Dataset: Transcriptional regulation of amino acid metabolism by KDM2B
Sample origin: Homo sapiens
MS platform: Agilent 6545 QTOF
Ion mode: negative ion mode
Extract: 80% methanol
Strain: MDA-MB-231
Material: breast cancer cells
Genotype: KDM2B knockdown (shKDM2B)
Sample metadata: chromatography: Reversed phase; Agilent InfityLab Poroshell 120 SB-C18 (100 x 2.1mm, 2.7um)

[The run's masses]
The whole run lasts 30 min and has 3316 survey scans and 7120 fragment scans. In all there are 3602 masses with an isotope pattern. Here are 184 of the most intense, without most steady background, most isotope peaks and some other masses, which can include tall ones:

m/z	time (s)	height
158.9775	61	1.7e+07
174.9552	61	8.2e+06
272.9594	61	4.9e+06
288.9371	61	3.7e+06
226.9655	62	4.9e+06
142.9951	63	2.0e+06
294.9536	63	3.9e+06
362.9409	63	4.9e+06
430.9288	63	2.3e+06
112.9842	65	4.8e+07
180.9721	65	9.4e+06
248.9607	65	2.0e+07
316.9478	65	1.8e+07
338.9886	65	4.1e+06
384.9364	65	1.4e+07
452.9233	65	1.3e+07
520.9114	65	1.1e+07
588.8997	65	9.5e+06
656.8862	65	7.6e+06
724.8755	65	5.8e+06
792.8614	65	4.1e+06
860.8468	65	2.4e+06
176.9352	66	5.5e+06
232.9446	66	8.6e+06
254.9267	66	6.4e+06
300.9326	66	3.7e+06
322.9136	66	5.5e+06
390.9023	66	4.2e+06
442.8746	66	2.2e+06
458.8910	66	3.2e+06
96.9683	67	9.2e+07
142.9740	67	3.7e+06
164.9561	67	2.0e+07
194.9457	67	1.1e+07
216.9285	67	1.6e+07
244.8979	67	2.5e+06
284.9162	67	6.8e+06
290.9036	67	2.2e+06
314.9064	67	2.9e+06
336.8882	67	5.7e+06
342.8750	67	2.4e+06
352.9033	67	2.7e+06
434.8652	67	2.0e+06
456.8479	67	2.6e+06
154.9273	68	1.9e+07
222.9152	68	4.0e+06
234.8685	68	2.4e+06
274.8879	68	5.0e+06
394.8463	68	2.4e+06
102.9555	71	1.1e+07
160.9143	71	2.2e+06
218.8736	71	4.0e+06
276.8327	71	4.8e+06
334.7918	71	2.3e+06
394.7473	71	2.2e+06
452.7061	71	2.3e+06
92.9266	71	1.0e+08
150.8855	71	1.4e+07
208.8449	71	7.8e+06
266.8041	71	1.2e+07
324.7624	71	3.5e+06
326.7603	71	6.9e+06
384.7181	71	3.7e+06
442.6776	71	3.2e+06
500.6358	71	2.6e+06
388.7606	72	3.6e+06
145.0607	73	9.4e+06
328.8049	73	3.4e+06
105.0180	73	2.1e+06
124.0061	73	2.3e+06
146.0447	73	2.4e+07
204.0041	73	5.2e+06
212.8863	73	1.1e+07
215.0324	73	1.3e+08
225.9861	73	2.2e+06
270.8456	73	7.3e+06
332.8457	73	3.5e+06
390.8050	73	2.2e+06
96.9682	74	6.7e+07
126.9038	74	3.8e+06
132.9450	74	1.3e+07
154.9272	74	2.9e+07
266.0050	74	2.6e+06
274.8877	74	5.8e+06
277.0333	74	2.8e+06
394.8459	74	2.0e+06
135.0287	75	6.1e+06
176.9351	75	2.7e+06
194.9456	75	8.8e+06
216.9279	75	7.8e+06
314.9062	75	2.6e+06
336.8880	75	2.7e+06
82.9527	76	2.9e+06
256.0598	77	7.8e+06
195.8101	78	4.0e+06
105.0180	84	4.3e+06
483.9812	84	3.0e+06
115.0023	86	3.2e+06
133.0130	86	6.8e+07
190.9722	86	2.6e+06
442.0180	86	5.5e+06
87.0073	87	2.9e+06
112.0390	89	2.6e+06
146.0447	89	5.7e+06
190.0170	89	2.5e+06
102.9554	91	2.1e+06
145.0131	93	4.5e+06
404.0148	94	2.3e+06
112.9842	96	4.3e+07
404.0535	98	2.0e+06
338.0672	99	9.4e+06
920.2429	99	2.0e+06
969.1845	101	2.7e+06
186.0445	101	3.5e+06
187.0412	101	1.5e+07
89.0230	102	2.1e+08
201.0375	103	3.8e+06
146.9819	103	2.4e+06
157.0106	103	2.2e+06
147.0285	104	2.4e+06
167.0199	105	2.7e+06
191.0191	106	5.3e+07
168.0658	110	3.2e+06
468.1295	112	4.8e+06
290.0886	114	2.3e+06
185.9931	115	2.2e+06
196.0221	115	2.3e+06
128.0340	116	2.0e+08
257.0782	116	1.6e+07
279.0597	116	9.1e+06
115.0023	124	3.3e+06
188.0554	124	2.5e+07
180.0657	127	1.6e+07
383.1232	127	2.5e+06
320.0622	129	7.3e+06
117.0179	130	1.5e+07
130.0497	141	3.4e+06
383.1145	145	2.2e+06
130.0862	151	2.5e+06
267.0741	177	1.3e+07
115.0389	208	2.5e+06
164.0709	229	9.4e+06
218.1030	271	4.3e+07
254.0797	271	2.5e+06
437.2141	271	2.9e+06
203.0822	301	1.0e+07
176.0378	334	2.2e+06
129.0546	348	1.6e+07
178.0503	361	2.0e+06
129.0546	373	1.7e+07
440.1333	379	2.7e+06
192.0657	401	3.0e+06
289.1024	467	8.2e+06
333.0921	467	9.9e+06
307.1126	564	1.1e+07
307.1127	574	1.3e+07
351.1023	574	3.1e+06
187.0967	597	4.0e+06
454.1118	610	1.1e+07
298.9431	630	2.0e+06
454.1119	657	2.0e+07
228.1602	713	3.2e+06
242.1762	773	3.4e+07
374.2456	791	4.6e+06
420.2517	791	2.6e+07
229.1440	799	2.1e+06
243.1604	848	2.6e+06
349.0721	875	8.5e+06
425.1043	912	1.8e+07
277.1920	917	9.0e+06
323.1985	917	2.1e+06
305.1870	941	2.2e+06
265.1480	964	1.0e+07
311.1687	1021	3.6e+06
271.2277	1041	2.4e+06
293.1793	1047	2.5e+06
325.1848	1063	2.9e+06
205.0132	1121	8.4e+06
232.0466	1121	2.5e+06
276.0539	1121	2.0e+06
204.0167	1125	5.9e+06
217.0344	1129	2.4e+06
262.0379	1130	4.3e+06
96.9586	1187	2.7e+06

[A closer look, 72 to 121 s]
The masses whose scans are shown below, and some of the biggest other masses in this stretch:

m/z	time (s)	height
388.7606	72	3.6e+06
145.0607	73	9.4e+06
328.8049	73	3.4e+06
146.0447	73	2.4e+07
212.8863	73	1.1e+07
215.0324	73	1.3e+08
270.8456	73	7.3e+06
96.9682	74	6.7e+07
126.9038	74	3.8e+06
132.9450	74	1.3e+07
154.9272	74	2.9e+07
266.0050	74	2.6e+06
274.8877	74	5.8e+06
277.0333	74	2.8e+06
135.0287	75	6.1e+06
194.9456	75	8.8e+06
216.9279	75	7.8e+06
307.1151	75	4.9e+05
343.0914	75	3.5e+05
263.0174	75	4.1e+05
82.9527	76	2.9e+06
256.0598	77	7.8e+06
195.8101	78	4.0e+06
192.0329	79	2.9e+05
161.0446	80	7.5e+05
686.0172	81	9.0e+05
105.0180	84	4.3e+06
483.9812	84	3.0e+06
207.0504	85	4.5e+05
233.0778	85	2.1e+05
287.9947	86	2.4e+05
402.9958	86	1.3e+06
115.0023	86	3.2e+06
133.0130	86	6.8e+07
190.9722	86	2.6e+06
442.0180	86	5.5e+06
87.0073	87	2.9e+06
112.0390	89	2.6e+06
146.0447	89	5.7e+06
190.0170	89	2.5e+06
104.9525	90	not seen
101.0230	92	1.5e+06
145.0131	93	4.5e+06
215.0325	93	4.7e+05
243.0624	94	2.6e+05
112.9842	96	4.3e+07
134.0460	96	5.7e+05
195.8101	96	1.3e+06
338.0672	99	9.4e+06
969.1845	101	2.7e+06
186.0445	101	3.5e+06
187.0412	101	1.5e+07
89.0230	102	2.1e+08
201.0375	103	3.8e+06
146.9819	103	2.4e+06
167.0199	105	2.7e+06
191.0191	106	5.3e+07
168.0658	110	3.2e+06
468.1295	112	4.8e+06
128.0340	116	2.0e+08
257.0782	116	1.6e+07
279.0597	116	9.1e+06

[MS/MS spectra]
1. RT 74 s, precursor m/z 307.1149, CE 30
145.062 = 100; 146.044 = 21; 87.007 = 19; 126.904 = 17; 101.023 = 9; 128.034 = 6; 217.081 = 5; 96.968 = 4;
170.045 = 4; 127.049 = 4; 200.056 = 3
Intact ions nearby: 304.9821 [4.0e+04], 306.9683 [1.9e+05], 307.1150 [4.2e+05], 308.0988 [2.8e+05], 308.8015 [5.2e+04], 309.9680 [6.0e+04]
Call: Ion C11H19N2O8-, likely [M-H]- of C11H20N2O8; structure open. Class: Carboxylic acids and derivatives.
Fragment ions:
  m/z 217.081 C8H13N2O5- (loss of C3H6O3)
  m/z 146.044 C5H8NO4- (loss of C6H11NO4)
  m/z 145.062 C5H9N2O3- (loss of C6H10O5)
  m/z 128.034 C5H6NO3- (loss of C6H13NO5)
  m/z 101.023 C4H5O3-
  m/z 87.007 C3H3O3-

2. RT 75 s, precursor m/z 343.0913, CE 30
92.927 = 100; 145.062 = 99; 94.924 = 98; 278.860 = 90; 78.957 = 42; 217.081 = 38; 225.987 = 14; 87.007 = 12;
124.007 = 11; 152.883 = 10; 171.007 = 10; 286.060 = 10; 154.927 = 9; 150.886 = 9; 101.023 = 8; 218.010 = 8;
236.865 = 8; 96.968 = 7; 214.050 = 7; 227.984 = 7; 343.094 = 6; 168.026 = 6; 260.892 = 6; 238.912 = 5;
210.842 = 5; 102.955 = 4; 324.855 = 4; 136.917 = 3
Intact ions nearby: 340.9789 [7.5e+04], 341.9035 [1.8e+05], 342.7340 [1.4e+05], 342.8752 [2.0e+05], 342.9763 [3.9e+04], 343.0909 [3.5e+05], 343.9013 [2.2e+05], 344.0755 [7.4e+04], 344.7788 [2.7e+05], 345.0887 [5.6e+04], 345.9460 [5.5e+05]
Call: Appears at about the same time as scan 1, and together they fit one molecule, C11H20N2O8, as [M-H]- there and [M+Cl]- here. The ion is then C11H20ClN2O8-.

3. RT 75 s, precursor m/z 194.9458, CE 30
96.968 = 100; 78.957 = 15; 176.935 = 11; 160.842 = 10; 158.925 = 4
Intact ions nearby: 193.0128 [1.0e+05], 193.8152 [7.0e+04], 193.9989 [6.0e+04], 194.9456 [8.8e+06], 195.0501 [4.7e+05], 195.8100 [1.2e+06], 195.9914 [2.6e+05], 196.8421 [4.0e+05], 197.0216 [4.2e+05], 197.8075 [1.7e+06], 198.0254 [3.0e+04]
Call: Reads as inorganic or metal-containing ion.

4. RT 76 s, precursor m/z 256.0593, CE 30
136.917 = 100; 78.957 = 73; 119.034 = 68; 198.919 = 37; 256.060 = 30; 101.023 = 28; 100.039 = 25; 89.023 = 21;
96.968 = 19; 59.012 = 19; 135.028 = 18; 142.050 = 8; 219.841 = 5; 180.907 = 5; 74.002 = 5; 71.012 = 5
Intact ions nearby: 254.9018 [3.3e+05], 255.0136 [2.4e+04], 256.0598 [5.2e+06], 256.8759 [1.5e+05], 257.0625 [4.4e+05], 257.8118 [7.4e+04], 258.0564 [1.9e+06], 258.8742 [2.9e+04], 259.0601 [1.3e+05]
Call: Ion formula probably C8H15ClNO6-.

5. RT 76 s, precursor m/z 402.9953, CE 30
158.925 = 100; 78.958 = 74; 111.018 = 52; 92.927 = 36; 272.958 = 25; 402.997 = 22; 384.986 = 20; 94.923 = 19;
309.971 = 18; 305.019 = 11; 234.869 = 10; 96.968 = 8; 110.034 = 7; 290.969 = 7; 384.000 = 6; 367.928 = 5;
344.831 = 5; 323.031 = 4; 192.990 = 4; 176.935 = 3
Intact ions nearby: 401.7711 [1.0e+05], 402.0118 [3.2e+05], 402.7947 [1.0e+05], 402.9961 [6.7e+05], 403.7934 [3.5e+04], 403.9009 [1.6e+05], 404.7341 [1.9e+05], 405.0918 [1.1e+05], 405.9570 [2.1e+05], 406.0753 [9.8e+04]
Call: Likely Uridine 5'-diphosphate, O=c1ccn(C2OC(COP(=O)(O)OP(=O)(O)O)C(O)C2O)c(=O)[nH]1 (C9H14N2O12P2, [M-H]-).

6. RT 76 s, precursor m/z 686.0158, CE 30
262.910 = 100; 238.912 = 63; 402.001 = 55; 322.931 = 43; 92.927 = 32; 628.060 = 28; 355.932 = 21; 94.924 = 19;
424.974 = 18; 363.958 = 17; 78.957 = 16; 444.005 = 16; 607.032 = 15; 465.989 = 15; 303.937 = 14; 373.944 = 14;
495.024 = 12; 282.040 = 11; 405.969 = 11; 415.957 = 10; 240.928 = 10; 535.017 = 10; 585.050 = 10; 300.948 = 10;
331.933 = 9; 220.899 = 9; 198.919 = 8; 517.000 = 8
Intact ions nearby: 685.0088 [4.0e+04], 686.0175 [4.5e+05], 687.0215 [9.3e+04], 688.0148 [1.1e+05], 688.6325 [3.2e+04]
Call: Reads as inorganic or metal-containing ion.

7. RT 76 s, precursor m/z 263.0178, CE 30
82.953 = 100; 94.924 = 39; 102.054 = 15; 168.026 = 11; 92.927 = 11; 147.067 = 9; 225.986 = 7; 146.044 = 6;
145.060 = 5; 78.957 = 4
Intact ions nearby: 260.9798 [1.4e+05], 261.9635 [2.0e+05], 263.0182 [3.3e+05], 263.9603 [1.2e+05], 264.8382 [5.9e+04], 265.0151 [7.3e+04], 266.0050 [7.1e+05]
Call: Reads as inorganic or metal-containing ion.

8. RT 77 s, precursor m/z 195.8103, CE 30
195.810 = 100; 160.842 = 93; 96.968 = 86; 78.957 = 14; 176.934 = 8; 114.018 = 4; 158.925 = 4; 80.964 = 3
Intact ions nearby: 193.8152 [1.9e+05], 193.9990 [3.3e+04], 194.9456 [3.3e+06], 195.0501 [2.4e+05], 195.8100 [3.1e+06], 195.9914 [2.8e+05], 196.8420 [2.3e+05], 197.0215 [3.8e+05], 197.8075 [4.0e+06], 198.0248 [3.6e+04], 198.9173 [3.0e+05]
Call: Reads as inorganic or metal-containing ion.

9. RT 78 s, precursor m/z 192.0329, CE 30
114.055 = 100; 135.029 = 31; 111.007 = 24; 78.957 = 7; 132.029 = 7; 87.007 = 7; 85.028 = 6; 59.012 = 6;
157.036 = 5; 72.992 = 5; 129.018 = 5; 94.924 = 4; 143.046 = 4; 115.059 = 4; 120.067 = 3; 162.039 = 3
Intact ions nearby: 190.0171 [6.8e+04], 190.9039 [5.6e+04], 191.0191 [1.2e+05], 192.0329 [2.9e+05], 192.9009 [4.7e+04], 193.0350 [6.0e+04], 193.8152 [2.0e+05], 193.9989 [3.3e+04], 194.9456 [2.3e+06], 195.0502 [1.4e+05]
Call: No annotation.

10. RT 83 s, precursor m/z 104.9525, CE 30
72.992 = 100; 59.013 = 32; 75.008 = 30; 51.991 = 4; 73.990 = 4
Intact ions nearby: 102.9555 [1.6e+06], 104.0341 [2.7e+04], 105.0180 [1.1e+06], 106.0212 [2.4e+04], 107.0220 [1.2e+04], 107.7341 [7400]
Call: Unassigned.

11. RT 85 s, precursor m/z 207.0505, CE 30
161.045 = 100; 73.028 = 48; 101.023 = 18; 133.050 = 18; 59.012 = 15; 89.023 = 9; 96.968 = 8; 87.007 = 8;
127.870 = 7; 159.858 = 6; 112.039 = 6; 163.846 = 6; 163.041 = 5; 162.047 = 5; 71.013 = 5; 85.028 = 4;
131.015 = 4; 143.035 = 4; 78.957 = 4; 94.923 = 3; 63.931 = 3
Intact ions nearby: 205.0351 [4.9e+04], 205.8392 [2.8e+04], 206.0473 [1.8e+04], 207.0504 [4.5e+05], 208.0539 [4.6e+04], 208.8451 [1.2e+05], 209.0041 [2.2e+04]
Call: Composition C7H11O7-; not identified further.
Fragment ions:
  m/z 161.045 C6H9O5- (loss of CH2O2)
  m/z 133.050 C5H9O4- (loss of C2H2O3)
  m/z 89.023 C3H5O3- (loss of C4H6O4)
  m/z 87.007 C3H3O3- (loss of C4H8O4)
  m/z 85.028 C4H5O2- (loss of C3H6O5)
  m/z 73.028 C3H5O2- (loss of C4H6O5)
  m/z 71.013 C3H3O2- (loss of C4H8O5)
  m/z 59.012 C2H3O2- (loss of C5H8O5)

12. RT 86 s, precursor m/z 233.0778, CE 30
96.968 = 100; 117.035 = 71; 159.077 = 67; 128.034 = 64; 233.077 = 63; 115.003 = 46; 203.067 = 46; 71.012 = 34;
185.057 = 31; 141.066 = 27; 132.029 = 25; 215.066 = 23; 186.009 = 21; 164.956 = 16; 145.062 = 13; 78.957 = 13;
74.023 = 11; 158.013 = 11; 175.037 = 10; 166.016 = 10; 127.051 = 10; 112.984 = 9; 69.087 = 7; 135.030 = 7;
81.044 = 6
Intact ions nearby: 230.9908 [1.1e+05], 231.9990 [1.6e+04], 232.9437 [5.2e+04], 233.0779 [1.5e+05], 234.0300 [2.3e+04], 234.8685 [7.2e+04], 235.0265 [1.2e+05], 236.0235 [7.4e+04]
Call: Ion formula probably C8H13N2O6-.
Ranked candidates for C8H14N2O6 [M-H]-:
  H-glu-ser-oh, NC(CCC(=O)O)C(=O)NC(CO)C(=O)O 10%
  NC(CCC(=O)NC(CO)C(=O)O)C(=O)O 8%
  none of these 82%
Fragment ions:
  m/z 233.077 C8H13N2O6- precursor
  m/z 215.066 C8H11N2O5- (loss of H2O)
  m/z 203.067 C7H11N2O5- (loss of CH2O)
  m/z 159.077 C6H11N2O3- (loss of C2H2O3)
  m/z 145.062 C5H9N2O3- (loss of C3H4O3)
  m/z 141.066 C6H9N2O2- (loss of C2H4O4)
  m/z 135.030 C4H7O5- (loss of C4H6N2O)
  m/z 132.029 C4H6NO4- (loss of C4H7NO2)
  m/z 128.034 C5H6NO3- (loss of C3H7NO3)
  m/z 127.051 C5H7N2O2- (loss of C3H6O4)
  m/z 115.003 C4H3O4- (loss of C4H10N2O2)
  m/z 74.023 C2H4NO2- (loss of C6H9NO4)

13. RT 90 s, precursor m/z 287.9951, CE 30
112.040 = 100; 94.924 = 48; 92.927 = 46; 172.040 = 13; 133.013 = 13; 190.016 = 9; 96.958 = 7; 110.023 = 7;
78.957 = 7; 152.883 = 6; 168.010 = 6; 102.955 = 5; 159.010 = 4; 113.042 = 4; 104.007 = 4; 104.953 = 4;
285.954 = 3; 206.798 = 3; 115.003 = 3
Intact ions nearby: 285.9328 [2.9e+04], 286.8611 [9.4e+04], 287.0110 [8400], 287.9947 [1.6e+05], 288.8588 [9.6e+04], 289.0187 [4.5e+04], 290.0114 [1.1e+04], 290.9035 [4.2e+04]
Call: No confident match or formula.

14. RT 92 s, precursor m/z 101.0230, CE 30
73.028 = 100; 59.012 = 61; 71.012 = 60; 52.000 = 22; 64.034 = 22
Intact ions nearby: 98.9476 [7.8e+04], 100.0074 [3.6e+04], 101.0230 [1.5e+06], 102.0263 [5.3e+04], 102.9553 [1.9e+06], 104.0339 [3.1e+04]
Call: Mass differences fit CO to 73.028, CH2O to 71.012, C2H2O to 59.012.

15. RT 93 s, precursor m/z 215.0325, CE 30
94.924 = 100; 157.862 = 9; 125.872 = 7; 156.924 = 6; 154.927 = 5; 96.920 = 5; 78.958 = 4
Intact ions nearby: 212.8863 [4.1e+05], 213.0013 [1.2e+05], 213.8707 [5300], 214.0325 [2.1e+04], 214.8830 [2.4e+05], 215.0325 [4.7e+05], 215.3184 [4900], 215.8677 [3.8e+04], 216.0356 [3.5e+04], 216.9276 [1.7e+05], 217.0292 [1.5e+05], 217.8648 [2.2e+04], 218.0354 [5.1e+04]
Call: Reads as inorganic or metal-containing ion.

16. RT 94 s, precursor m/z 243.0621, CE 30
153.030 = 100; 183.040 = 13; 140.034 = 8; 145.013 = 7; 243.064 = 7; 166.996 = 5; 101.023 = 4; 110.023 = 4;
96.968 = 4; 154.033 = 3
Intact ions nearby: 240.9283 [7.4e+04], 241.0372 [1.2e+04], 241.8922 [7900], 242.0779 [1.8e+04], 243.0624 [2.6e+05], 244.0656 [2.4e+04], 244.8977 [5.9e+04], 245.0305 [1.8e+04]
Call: Level 2: Pseudouridine | C9H12N2O6 | [M-H]- | C(O)C1OC(c2cnc(O)nc2O)C(O)C1O.
Fragment ions:
  m/z 183.040 C7H7N2O4- (loss of C2H4O2)
  m/z 153.030 C6H5N2O3- (loss of C3H6O3)
  m/z 140.034 C6H6NO3- (loss of C3H5NO3)
  m/z 110.023 C5H4NO2- (loss of C4H7NO4)

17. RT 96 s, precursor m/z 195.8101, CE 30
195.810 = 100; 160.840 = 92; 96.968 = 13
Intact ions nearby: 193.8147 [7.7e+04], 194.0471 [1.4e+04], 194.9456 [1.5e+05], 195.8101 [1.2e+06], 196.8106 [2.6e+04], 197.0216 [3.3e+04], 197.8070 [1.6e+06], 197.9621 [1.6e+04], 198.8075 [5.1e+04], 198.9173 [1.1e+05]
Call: Reads as inorganic or metal-containing ion.

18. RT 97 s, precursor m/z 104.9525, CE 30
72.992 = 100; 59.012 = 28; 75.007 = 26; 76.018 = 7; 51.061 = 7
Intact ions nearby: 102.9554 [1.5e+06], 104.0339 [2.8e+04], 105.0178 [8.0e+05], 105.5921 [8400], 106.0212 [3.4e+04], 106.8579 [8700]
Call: No annotation.

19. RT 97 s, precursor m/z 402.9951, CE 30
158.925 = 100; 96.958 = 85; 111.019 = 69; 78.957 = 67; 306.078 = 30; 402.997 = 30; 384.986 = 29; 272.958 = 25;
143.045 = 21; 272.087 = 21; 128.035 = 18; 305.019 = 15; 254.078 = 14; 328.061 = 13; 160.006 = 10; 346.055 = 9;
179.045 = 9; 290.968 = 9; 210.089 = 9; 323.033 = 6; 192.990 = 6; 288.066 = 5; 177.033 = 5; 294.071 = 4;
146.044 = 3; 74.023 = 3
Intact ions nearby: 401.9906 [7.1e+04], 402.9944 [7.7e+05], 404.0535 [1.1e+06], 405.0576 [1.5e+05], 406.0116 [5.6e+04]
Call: Tentatively Uridine 5'-diphosphate, O=c1ccn(C2OC(COP(=O)(O)OP(=O)(O)O)C(O)C2O)c(=O)[nH]1 (C9H14N2O12P2, [M-H]-). Much of the strong signal is not assigned to this ion.

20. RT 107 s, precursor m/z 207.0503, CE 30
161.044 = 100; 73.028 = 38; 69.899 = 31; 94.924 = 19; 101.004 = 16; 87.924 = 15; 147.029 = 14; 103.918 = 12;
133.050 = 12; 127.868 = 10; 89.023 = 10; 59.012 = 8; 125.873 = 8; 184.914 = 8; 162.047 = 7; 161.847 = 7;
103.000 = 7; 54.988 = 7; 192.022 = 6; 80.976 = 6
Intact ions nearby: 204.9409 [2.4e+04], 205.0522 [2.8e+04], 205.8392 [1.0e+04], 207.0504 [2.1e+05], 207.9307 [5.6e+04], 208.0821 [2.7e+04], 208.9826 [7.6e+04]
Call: Composition C7H11O7-; not identified further. This scan alone may not settle the call. Much of the strong signal is not assigned to this ion.

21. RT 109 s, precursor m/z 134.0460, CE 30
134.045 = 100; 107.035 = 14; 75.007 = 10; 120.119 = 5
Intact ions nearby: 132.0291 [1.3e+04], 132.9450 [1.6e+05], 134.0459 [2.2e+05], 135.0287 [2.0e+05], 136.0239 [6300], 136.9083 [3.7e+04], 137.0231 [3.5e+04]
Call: Ion C4H8NO4-, likely [M-H]- of C4H9NO4; structure open.
Ranked candidates for C4H9NO4 [M-H]-:
  3-amino-2,3-dihydroxybutanoic acid, CC(N)(O)C(O)C(=O)O 24%
  2-(2-hydroxyethylamino)oxyacetic acid, O=C(O)CONCCO 4%
  2-[2-(hydroxyamino)ethoxy]acetic acid, O=C(O)COCCNO 4%
  4-amino-2,3-dihydroxybutanoic acid, NCC(O)C(O)C(=O)O 3%
  none of these 65%
Fragment ions:
  m/z 134.045 C4H8NO4- precursor
  m/z 107.035 C3H7O4- (loss of HCN)
  m/z 75.007 C2H3O3- (loss of C2H5NO)

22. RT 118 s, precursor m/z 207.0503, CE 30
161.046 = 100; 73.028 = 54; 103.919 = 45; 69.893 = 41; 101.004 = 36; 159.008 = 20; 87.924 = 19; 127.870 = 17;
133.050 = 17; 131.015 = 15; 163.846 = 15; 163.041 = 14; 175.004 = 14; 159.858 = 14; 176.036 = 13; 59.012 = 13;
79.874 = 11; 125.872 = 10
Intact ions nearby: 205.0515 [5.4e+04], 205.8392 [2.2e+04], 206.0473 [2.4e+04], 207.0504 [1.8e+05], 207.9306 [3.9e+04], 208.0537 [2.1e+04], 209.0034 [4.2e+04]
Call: Composition C7H11O7-; not identified further. This scan alone may not settle the call. Much of the strong signal is not assigned to this ion.

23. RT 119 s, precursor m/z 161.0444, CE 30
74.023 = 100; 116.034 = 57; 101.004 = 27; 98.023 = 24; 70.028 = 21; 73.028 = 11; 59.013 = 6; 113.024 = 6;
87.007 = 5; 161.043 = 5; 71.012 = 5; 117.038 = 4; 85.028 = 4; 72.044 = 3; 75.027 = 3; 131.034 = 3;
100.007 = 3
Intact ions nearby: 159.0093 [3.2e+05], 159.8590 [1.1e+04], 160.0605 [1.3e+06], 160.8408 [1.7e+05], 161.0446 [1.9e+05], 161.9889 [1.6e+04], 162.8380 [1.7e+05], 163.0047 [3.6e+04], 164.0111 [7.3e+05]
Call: This mass peaks at the same time as that of scan 11, whose fragments include this mass, so it may be a piece formed before the scan. Without that clue: Unassigned.

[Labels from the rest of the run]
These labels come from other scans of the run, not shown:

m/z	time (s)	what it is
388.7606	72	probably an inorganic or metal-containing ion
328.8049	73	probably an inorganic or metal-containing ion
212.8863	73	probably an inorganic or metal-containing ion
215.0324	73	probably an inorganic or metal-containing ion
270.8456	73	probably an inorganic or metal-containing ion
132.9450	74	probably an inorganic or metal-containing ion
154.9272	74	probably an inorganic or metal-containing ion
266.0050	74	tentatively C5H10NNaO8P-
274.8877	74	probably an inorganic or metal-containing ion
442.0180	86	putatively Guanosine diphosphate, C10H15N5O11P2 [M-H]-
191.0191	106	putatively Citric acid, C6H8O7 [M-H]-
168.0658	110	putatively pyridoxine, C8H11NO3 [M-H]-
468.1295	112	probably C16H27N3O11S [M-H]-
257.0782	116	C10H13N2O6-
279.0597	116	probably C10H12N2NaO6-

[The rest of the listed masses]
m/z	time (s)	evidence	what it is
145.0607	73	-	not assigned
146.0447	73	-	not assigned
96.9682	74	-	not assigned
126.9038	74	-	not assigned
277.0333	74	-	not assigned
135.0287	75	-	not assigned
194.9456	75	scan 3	probably an inorganic or metal-containing ion
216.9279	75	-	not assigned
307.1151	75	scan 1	probably C11H20N2O8 [M-H]-
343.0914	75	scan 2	probably C11H20ClN2O8- (the spectrum may be mixed)
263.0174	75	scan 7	probably an inorganic or metal-containing ion
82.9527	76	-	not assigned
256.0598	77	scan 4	tentatively C8H15ClNO6-
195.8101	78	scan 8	probably an inorganic or metal-containing ion
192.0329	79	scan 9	not assigned
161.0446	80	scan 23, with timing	probably an in-source fragment of the molecule that gives 207.0504 (C7H11O7-)
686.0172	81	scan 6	probably an inorganic or metal-containing ion
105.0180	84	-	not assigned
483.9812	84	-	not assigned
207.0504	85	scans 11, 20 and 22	C7H11O7-
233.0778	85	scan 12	tentatively C8H13N2O6-
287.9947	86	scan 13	not assigned
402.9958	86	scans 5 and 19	likely Uridine 5'-diphosphate, C9H14N2O12P2 [M-H]-
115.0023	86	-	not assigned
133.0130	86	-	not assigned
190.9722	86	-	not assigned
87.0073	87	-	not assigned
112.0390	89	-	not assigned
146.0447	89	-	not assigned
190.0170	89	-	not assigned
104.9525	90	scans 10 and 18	not assigned
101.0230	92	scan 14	not assigned
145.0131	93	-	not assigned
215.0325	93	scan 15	probably an inorganic or metal-containing ion
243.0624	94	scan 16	putatively Pseudouridine, C9H12N2O6 [M-H]-
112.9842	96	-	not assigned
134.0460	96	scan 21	probably C4H9NO4 [M-H]-
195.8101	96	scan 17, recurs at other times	probably an inorganic or metal-containing ion (perhaps background, or a peak's tail)
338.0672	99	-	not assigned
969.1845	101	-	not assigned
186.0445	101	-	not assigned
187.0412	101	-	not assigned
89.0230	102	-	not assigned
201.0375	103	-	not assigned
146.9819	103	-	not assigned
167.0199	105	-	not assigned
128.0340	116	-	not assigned